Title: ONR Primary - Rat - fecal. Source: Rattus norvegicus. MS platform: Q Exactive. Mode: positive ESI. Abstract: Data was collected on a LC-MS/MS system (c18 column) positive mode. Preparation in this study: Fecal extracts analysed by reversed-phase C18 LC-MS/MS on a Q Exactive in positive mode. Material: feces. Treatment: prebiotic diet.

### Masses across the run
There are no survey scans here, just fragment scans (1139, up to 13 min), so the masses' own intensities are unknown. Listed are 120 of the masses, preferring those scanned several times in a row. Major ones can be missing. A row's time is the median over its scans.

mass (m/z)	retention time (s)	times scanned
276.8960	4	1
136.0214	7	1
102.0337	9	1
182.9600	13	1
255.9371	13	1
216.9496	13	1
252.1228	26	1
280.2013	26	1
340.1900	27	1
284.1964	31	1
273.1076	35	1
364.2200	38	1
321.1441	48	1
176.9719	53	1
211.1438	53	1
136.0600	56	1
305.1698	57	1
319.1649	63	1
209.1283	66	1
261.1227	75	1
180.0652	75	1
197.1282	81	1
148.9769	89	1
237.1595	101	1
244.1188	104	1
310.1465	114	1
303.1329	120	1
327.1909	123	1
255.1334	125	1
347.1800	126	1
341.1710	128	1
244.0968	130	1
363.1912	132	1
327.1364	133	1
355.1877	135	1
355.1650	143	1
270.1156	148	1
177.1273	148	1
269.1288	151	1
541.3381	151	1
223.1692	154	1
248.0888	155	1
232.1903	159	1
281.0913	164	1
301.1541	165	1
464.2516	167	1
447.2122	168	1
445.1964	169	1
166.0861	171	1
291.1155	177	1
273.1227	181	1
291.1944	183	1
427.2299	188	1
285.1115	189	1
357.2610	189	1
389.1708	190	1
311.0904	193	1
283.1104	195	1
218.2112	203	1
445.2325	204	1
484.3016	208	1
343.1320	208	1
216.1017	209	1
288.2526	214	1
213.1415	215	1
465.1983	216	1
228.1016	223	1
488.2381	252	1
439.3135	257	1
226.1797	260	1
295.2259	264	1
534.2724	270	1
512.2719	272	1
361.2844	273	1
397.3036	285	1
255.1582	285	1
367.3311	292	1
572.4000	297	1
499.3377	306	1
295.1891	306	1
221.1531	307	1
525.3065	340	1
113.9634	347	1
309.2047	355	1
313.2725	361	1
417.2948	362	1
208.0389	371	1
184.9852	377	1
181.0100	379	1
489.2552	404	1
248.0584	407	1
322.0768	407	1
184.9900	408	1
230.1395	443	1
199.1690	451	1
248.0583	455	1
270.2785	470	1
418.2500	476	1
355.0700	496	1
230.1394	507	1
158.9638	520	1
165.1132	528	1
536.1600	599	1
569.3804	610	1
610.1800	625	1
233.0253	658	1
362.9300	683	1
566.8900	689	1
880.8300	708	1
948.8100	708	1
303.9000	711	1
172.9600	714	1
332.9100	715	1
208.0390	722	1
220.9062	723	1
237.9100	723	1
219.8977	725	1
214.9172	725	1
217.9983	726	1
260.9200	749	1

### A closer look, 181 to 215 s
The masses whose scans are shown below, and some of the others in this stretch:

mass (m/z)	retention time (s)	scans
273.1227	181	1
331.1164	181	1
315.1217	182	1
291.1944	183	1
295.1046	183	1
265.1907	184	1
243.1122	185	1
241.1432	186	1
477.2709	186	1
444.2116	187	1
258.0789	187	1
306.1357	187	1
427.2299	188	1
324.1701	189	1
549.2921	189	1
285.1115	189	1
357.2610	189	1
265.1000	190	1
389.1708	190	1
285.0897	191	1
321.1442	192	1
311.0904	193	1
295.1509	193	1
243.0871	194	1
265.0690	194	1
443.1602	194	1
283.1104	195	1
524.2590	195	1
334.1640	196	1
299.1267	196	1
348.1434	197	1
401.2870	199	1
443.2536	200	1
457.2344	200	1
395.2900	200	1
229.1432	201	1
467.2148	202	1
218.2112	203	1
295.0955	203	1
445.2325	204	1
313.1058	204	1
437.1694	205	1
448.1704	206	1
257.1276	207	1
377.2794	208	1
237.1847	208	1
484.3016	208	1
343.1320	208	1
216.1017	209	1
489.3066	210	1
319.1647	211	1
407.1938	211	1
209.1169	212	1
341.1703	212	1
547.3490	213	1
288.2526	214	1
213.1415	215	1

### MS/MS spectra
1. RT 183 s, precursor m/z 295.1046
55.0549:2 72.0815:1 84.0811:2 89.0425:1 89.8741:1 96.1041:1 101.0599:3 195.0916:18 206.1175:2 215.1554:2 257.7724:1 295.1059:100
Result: The ion is C15H16N2NaO3+. This ion alone may not settle the call. Confidence 0.94.
Peaks:
m/z 55.0549 C4H7+
m/z 72.0815 C4H10N+
m/z 84.0811 C5H10N+
m/z 101.0599 C5H9O2+
m/z 195.0916 C13H11N2+
m/z 295.1059 C15H16N2NaO3+ precursor

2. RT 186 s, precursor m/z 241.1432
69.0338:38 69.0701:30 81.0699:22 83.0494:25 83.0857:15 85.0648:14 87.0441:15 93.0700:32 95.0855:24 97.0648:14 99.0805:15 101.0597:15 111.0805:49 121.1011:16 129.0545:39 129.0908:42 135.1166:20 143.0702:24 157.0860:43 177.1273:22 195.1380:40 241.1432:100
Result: C13H21O4+; most likely C13H20O4 as [M+H]+. No structure assigned. Confidence 0.90.
Peaks:
m/z 69.0338 C4H5O+
m/z 69.0701 C5H9+
m/z 81.0699 C6H9+
m/z 83.0494 C5H7O+
m/z 83.0857 C6H11+
m/z 85.0648 C5H9O+
m/z 87.0441 C4H7O2+
m/z 93.0700 C7H9+
m/z 95.0855 C7H11+
m/z 97.0648 C6H9O+
m/z 99.0805 C6H11O+
m/z 101.0597 C5H9O2+
m/z 111.0805 C7H11O+
m/z 121.1011 C9H13+
m/z 129.0545 C6H9O3+
m/z 129.0908 C7H13O2+
m/z 135.1166 C10H15+
m/z 143.0702 C7H11O3+ loss of C6H10O
m/z 157.0860 C8H13O3+ loss of C5H8O
m/z 177.1273 C12H17O+ loss of CH2O2 + H2O
m/z 195.1380 C12H19O2+ loss of CH2O2
m/z 241.1432 C13H21O4+ precursor

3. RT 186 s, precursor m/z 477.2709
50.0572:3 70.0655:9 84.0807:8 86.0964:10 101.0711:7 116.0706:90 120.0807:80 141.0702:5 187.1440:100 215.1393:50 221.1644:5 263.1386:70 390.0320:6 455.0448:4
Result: C24H37N4O6+; most likely C24H36N4O6 as [M+H]+. No structure assigned. Confidence 0.95.
Peaks:
m/z 70.0655 C4H8N+
m/z 84.0807 C5H10N+
m/z 86.0964 C5H12N+
m/z 101.0711 C4H9N2O+
m/z 116.0706 C5H10NO2+
m/z 120.0807 C8H10N+
m/z 141.0702 C11H9+
m/z 187.1440 C9H19N2O2+
m/z 215.1393 C10H19N2O3+
m/z 221.1644 C13H21N2O+
m/z 263.1386 C14H19N2O3+
Candidates for C24H36N4O6 [M+H]+, with the chance of each:
CCC(C)C(NC(=O)C(N)C(C)O)C(=O)NC(Cc1ccccc1)C(=O)N1CCCC1C(=O)O (in silico): 13%
CC(C)CC(NC(=O)C(N)C(C)O)C(=O)NC(Cc1ccccc1)C(=O)N1CCCC1C(=O)O (in silico): 8%
something else: 79%

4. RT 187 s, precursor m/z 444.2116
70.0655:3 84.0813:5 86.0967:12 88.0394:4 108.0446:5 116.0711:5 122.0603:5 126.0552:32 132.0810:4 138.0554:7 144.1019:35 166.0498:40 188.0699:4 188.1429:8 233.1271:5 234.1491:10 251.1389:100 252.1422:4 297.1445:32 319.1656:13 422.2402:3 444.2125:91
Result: C23H30N3O6+; most likely C23H29N3O6 as [M+H]+. No structure assigned. Confidence 0.92.
Peaks:
m/z 84.0813 C5H10N+
m/z 86.0967 C5H12N+
m/z 88.0394 C3H6NO2+
m/z 108.0446 C6H6NO+
m/z 116.0711 C5H10NO2+
m/z 122.0603 C7H8NO+
m/z 126.0552 C6H8NO2+
m/z 132.0810 C9H10N+
m/z 138.0554 C7H8NO2+
m/z 144.1019 C7H14NO2+
m/z 166.0498 C8H8NO3+
m/z 188.0699 C11H10NO2+
m/z 188.1429 C13H18N+
m/z 233.1271 C13H17N2O2+
m/z 234.1491 C14H20NO2+
m/z 251.1389 C13H19N2O3+
m/z 297.1445 C14H21N2O5+
m/z 319.1656 C17H23N2O4+
m/z 444.2125 C23H30N3O6+ precursor

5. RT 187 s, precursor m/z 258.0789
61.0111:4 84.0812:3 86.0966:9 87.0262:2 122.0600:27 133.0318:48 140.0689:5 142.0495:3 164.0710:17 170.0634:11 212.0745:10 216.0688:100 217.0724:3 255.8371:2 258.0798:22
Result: Formula only (level 4): C11H15NO4S, [M+H]+.
Peaks:
m/z 61.0111 C2H5S+
m/z 86.0966 C5H12N+
m/z 122.0600 C7H8NO+
m/z 133.0318 C5H9O2S+
m/z 164.0710 C9H10NO2+ loss of C2H6O2S
m/z 170.0634 C8H12NOS+ loss of C3H4O3
m/z 212.0745 C10H14NO2S+ loss of CH2O2
m/z 216.0688 C9H14NO3S+ loss of C2H2O
m/z 258.0798 C11H16NO4S+ precursor

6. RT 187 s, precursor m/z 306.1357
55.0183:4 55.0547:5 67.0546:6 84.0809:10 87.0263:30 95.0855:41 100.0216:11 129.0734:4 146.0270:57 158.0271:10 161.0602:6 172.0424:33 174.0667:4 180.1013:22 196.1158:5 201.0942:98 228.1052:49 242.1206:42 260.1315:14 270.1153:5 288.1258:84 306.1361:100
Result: C13H24NO5S+; most likely C13H23NO5S as [M+H]+. No structure assigned. Confidence 0.98.
Peaks:
m/z 55.0547 C4H7+
m/z 67.0546 C5H7+
m/z 84.0809 C5H10N+
m/z 87.0263 C4H7S+
m/z 95.0855 C7H11+
m/z 100.0216 C4H6NS+
m/z 129.0734 C7H13S+
m/z 146.0270 C5H8NO2S+
m/z 158.0271 C6H8NO2S+
m/z 161.0602 C10H9O2+
m/z 172.0424 C7H10NO2S+
m/z 180.1013 C10H14NO2+
m/z 196.1158 C11H18NS+
m/z 201.0942 C10H17O2S+
m/z 228.1052 C11H18NO2S+ loss of C2H6O3
m/z 242.1206 C12H20NO2S+ loss of CH2O2 + H2O
m/z 260.1315 C12H22NO3S+ loss of CH2O2
m/z 270.1153 C13H20NO3S+ loss of 2 H2O
m/z 288.1258 C13H22NO4S+ loss of H2O
m/z 306.1361 C13H24NO5S+ precursor

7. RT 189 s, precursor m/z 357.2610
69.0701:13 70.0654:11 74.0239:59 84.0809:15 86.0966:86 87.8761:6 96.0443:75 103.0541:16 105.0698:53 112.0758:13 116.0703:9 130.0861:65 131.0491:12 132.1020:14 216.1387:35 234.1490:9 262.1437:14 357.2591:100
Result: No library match. No confident formula. Fragments with one fitting formula: 132.1020 C6H14NO2+, 116.0703 C5H10NO2+, 112.0758 C6H10NO+, 105.0698 C8H9+, 103.0541 C8H7+, 86.0966 C5H12N+, 84.0809 C5H10N+, 74.0239 C2H4NO2+, 70.0654 C4H8N+, 69.0701 C5H9+. Commonly read as 86.0966 (leucine or isoleucine immonium), 84.0809 (lysine or pipecolate immonium), though other structures fit.

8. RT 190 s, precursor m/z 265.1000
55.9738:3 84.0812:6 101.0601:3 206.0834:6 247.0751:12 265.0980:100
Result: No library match. No confident formula. Fragments with one fitting formula: 101.0601 C5H9O2+, 84.0812 C5H10N+. Commonly read as 84.0812 (lysine or pipecolate immonium), though other structures fit.

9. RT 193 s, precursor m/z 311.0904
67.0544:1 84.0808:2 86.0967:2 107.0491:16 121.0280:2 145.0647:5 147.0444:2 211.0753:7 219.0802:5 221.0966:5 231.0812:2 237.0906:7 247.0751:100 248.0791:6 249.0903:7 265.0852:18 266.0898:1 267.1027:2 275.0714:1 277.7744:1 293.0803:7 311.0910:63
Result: C18H15O5+; most likely C18H14O5 as [M+H]+. No structure assigned. Confidence 0.97.
Peaks:
m/z 107.0491 C7H7O+
m/z 145.0647 C10H9O+
m/z 211.0753 C14H11O2+
m/z 219.0802 C16H11O+ loss of C2H4O4
m/z 221.0966 C16H13O+ loss of C2H2O4
m/z 237.0906 C16H13O2+ loss of C2H2O3
m/z 247.0751 C17H11O2+ loss of CH2O2 + H2O
m/z 249.0903 C17H13O2+ loss of CH2O3
m/z 265.0852 C17H13O3+ loss of CH2O2
m/z 293.0803 C18H13O4+ loss of H2O
m/z 311.0910 C18H15O5+ precursor

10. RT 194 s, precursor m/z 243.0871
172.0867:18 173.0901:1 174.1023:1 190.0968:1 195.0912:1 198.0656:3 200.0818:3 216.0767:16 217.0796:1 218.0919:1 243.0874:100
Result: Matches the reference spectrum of lumichrome. Formula C12H10N4O2, ion [M+H]+, structure Cc1cc2nc3[nH]c(=O)[nH]c(=O)c3nc2cc1C.
Peaks:
m/z 172.0867 C10H10N3+ loss of C2HNO2
m/z 198.0656 C11H8N3O+ loss of CH3NO
m/z 200.0818 C11H10N3O+ loss of HNCO
m/z 216.0767 C11H10N3O2+ loss of HCN
m/z 243.0874 C12H11N4O2+ precursor

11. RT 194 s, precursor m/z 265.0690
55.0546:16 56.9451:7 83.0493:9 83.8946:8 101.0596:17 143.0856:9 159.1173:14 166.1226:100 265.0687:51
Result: Appears at about the same time as scan 10, and together they fit one molecule, C12H10N4O2, as [M+H]+ there and [M+Na]+ here. That would make the ion C12H10N4NaO2+.

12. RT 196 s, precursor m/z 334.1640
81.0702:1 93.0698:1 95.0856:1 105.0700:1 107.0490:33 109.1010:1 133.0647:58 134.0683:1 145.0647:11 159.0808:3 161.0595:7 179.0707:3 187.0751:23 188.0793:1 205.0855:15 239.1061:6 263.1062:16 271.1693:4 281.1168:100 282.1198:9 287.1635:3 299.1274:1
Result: C18H24NO5+; most likely C18H20O5 as [M+NH4]+. No structure assigned. Confidence 0.99.
Peaks:
m/z 107.0490 C7H7O+
m/z 133.0647 C9H9O+
m/z 145.0647 C10H9O+
m/z 161.0595 C10H9O2+
m/z 187.0751 C12H11O2+
m/z 205.0855 C12H13O3+
m/z 239.1061 C16H15O2+
m/z 263.1062 C18H15O2+
m/z 281.1168 C18H17O3+ loss of 2 H2O + NH3

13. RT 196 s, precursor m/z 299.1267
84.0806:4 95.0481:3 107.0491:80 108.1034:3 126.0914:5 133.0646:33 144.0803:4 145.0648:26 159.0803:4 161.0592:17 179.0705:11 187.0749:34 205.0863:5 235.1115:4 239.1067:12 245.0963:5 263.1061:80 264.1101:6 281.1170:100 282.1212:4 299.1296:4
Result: Comes out with scan 12, and together they fit one molecule, C18H20O5, as [M+NH4]+ there and [M+H-H2O]+ here. Without that clue: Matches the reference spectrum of Enterolactone. Formula C18H18O4, ion [M+H]+, structure O=C1OCC(Cc2cccc(O)c2)C1Cc1cccc(O)c1.
Peaks:
m/z 107.0491 C7H7O+
m/z 133.0646 C9H9O+
m/z 145.0648 C10H9O+
m/z 159.0803 C11H11O+
m/z 161.0592 C10H9O2+
m/z 179.0705 C10H11O3+
m/z 187.0749 C12H11O2+
m/z 205.0863 C12H13O3+ loss of C6H6O
m/z 235.1115 C17H15O+ loss of CH2O2 + H2O
m/z 239.1067 C16H15O2+ loss of C2H4O2
m/z 263.1061 C18H15O2+ loss of 2 H2O
m/z 281.1170 C18H17O3+ loss of H2O
m/z 299.1296 C18H19O4+ precursor

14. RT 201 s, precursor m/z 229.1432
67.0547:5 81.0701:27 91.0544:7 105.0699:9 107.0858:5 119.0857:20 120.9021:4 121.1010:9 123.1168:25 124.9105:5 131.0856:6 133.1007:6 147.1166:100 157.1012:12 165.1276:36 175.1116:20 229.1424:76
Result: Level 3: C12H20O4 | [M+H]+ | FA 12:2;O2 or isomer.
Peaks:
m/z 67.0547 C5H7+
m/z 81.0701 C6H9+
m/z 91.0544 C7H7+
m/z 105.0699 C8H9+
m/z 107.0858 C8H11+
m/z 119.0857 C9H11+
m/z 121.1010 C9H13+
m/z 123.1168 C9H15+
m/z 133.1007 C10H13+
m/z 147.1166 C11H15+
m/z 157.1012 C12H13+
m/z 165.1276 C11H17O+ loss of CH2O2 + H2O
m/z 175.1116 C12H15O+ loss of 3 H2O
m/z 229.1424 C12H21O4+ precursor

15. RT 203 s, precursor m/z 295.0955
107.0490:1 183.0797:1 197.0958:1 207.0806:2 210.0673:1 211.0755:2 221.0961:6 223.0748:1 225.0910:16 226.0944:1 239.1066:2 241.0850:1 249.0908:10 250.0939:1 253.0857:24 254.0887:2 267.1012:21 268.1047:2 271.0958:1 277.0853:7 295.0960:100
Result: The ion is C18H15O4+. Confidence 1.00.
Peaks:
m/z 183.0797 C13H11O+
m/z 197.0958 C14H13O+ loss of C4H2O3
m/z 207.0806 C15H11O+ loss of C3H4O3
m/z 211.0755 C14H11O2+ loss of C4H4O2
m/z 221.0961 C16H13O+ loss of C2H2O3
m/z 225.0910 C15H13O2+ loss of C3H2O2
m/z 239.1066 C16H15O2+ loss of C2O2
m/z 249.0908 C17H13O2+ loss of CH2O2
m/z 253.0857 C16H13O3+ loss of C2H2O
m/z 267.1012 C17H15O3+ loss of CO
m/z 277.0853 C18H13O3+ loss of H2O
m/z 295.0960 C18H15O4+ precursor

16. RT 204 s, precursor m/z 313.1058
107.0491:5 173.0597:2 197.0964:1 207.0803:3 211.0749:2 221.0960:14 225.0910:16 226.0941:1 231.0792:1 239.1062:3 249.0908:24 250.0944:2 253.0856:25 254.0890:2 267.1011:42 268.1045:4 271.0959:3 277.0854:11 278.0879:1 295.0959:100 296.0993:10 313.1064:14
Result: C18H17O5+; most likely C18H16O5 as [M+H]+. No structure assigned. Confidence 0.90.
Peaks:
m/z 107.0491 C7H7O+
m/z 221.0960 C16H13O+ loss of C2H4O4
m/z 225.0910 C15H13O2+ loss of C3H4O3
m/z 249.0908 C17H13O2+ loss of CH2O2 + H2O
m/z 253.0856 C16H13O3+ loss of C2H4O2
m/z 267.1011 C17H15O3+ loss of CH2O2
m/z 277.0854 C18H13O3+ loss of 2 H2O
m/z 295.0959 C18H15O4+ loss of H2O
m/z 313.1064 C18H17O5+ precursor

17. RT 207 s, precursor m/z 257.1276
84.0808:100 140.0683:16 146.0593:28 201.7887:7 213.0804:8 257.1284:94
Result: The ion is C15H17N2O2+. Confidence 1.00.
Peaks:
m/z 84.0808 C5H10N+
m/z 146.0593 C9H8NO+
m/z 257.1284 C15H17N2O2+ precursor

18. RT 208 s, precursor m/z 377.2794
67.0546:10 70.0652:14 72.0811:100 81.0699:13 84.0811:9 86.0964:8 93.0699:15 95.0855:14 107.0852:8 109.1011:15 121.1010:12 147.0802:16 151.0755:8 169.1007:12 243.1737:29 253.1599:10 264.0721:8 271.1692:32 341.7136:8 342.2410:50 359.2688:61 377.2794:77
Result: C22H37N2O3+; most likely C22H36N2O3 as [M+H]+. No structure assigned. Confidence 0.90.
Peaks:
m/z 67.0546 C5H7+
m/z 70.0652 C4H8N+
m/z 72.0811 C4H10N+
m/z 81.0699 C6H9+
m/z 84.0811 C5H10N+
m/z 86.0964 C5H12N+
m/z 93.0699 C7H9+
m/z 95.0855 C7H11+
m/z 107.0852 C8H11+
m/z 109.1011 C8H13+
m/z 121.1010 C9H13+
m/z 147.0802 C10H11O+
m/z 151.0755 C9H11O2+
m/z 169.1007 C13H13+
m/z 243.1737 C17H23O+
m/z 342.2410 C22H32NO2+ loss of H2O + NH3
m/z 359.2688 C22H35N2O2+ loss of H2O
m/z 377.2794 C22H37N2O3+ precursor

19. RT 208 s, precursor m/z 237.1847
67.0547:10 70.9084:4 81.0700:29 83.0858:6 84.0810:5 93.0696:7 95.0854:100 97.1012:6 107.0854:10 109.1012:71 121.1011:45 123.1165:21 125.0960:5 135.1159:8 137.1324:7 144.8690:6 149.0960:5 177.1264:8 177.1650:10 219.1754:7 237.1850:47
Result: The ion is C15H25O2+. Confidence 1.00.
Peaks:
m/z 67.0547 C5H7+
m/z 81.0700 C6H9+
m/z 83.0858 C6H11+
m/z 93.0696 C7H9+
m/z 95.0854 C7H11+
m/z 97.1012 C7H13+
m/z 107.0854 C8H11+
m/z 109.1012 C8H13+
m/z 121.1011 C9H13+
m/z 123.1165 C9H15+
m/z 125.0960 C8H13O+
m/z 135.1159 C10H15+
m/z 137.1324 C10H17+
m/z 149.0960 C10H13O+ loss of C5H12O
m/z 177.1264 C12H17O+ loss of C3H8O
m/z 219.1754 C15H23O+ loss of H2O
m/z 237.1850 C15H25O2+ precursor

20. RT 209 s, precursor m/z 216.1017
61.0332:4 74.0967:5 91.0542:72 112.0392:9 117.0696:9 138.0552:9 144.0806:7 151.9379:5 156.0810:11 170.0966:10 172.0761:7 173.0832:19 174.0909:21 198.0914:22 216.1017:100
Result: The ion is C13H14NO2+. Confidence 0.99.
Peaks:
m/z 91.0542 C7H7+
m/z 112.0392 C5H6NO2+
m/z 117.0696 C9H9+ loss of C4H5NO2
m/z 138.0552 C7H8NO2+ loss of C6H6
m/z 144.0806 C10H10N+ loss of C3H4O2
m/z 156.0810 C11H10N+ loss of C2H4O2
m/z 170.0966 C12H12N+ loss of CH2O2
m/z 172.0761 C11H10NO+ loss of C2H4O
m/z 173.0832 C11H11NO+•
m/z 174.0909 C11H12NO+ loss of C2H2O
m/z 198.0914 C13H12NO+ loss of H2O
m/z 216.1017 C13H14NO2+ precursor

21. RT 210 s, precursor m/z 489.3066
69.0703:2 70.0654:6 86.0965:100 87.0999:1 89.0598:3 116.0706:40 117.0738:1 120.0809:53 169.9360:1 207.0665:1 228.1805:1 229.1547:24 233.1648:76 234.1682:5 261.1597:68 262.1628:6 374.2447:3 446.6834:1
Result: The ion is C26H41N4O5+. Confidence 1.00.
Peaks:
m/z 70.0654 C4H8N+
m/z 86.0965 C5H12N+
m/z 116.0706 C5H10NO2+
m/z 120.0809 C8H10N+
m/z 229.1547 C11H21N2O3+
m/z 233.1648 C14H21N2O+
m/z 261.1597 C15H21N2O2+

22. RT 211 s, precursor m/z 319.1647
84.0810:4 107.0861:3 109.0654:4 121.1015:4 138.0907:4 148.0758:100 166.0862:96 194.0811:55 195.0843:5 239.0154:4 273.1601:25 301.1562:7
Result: C17H23N2O4+; most likely C17H22N2O4 as [M+H]+. No structure assigned. Confidence 0.95.
Peaks:
m/z 84.0810 C5H10N+
m/z 121.1015 C9H13+
m/z 148.0758 C9H10NO+
m/z 166.0862 C9H12NO2+
m/z 194.0811 C10H12NO3+
m/z 273.1601 C16H21N2O2+ loss of CH2O2
m/z 301.1562 C17H21N2O3+ loss of H2O

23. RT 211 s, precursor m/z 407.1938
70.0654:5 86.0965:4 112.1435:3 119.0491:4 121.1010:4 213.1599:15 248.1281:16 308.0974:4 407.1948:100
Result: C22H28N2NaO4+; most likely C22H28N2O4 as [M+Na]+. No structure assigned. This ion alone may not settle the call. Confidence 0.91.
Peaks:
m/z 70.0654 C4H8N+
m/z 86.0965 C5H12N+
m/z 119.0491 C8H7O+
m/z 121.1010 C9H13+
m/z 213.1599 C11H21N2O2+
m/z 248.1281 C14H18NO3+
m/z 407.1948 C22H28N2NaO4+ precursor

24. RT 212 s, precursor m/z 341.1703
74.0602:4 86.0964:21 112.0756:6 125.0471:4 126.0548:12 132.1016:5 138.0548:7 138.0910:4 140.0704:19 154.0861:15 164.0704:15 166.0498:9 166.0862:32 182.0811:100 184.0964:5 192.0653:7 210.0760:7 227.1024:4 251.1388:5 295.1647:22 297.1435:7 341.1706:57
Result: The ion is C16H25N2O6+. Confidence 0.99.
Peaks:
m/z 74.0602 C3H8NO+
m/z 86.0964 C5H12N+
m/z 112.0756 C6H10NO+
m/z 126.0548 C6H8NO2+
m/z 132.1016 C6H14NO2+
m/z 138.0548 C7H8NO2+
m/z 138.0910 C8H12NO+
m/z 140.0704 C7H10NO2+
m/z 154.0861 C8H12NO2+
m/z 164.0704 C9H10NO2+
m/z 166.0498 C8H8NO3+
m/z 166.0862 C9H12NO2+
m/z 182.0811 C9H12NO3+
m/z 184.0964 C9H14NO3+
m/z 192.0653 C10H10NO3+
m/z 210.0760 C10H12NO4+
m/z 227.1024 C10H15N2O4+
m/z 251.1388 C13H19N2O3+ loss of C3H6O3
m/z 295.1647 C15H23N2O4+ loss of CH2O2
m/z 297.1435 C14H21N2O5+ loss of C2H4O
m/z 341.1706 C16H25N2O6+ precursor

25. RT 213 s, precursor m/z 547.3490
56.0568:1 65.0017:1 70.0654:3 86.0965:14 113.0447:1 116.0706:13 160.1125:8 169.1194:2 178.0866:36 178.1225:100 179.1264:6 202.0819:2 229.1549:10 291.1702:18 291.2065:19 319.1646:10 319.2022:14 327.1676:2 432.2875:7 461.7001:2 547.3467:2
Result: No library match. No confident formula. Fragments with one fitting formula: 160.1125 C11H14N+, 116.0706 C5H10NO2+, 86.0965 C5H12N+.

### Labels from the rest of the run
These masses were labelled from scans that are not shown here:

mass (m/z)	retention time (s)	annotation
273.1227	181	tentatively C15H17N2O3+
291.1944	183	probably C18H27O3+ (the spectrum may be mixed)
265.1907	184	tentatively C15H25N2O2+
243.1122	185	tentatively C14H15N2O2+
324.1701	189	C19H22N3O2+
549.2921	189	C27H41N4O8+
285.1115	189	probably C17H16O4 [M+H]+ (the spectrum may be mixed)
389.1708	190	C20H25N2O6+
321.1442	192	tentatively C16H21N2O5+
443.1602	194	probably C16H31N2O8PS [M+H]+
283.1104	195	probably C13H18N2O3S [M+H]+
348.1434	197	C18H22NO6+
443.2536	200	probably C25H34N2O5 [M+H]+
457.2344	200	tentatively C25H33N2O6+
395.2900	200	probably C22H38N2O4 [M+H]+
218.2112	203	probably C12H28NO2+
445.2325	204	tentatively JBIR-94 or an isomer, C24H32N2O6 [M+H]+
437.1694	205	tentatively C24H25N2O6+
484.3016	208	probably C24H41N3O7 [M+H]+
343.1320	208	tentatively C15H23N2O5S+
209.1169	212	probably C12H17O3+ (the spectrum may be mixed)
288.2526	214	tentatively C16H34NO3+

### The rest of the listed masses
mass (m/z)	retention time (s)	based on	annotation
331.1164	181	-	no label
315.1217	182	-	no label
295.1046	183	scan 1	probably C15H16N2NaO3+
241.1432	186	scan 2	probably C13H20O4 [M+H]+
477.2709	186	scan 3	probably C24H36N4O6 [M+H]+
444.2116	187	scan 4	probably C23H29N3O6 [M+H]+
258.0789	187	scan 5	probably C11H15NO4S [M+H]+
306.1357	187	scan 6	probably C13H23NO5S [M+H]+
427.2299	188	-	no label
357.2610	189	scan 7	no label
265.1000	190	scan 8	no label
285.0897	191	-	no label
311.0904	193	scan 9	probably C18H14O5 [M+H]+
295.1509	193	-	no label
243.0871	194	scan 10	putatively lumichrome, C12H10N4O2 [M+H]+
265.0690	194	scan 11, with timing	probably [M+Na]+ of the molecule that gives 243.0871 (putatively lumichrome)
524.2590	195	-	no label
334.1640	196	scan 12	probably C18H20O5 [M+NH4]+
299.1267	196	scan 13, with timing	putatively Enterolactone, C18H18O4 [M+H]+, though it may just be [M+H-H2O]+ of the molecule that gives 334.1640 (C18H20O5)
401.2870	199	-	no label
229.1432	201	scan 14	tentatively FA 12:2;O2 or an isomer, C12H20O4 [M+H]+
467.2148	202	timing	probably [M+Na]+ of the molecule that gives 445.2325 (tentatively JBIR-94 or an isomer)
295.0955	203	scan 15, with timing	probably [M+H-H2O]+ of the molecule that gives 313.1058 (C18H16O5)
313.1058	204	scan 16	probably C18H16O5 [M+H]+
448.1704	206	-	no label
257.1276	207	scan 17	C15H17N2O2+
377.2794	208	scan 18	probably C22H36N2O3 [M+H]+
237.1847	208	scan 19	C15H25O2+
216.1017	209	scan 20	C13H14NO2+
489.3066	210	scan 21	C26H41N4O5+
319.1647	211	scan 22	probably C17H22N2O4 [M+H]+
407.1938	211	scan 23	probably C22H28N2O4 [M+Na]+
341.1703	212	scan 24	C16H25N2O6+
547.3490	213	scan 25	no label
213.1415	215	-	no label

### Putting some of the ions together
- At 194 s, 2 masses probably come from one molecule, putatively lumichrome (C12H10N4O2): 243.0871 [M+H]+ and 265.0690 [M+Na]+.
- At 204 s, 2 masses probably come from one molecule, tentatively JBIR-94 or an isomer (C24H32N2O6): 445.2325 [M+H]+ and 467.2148 [M+Na]+.
- At 204 s, 2 masses probably come from one molecule, C18H16O5: 313.1058 [M+H]+ and 295.0955 [M+H-H2O]+.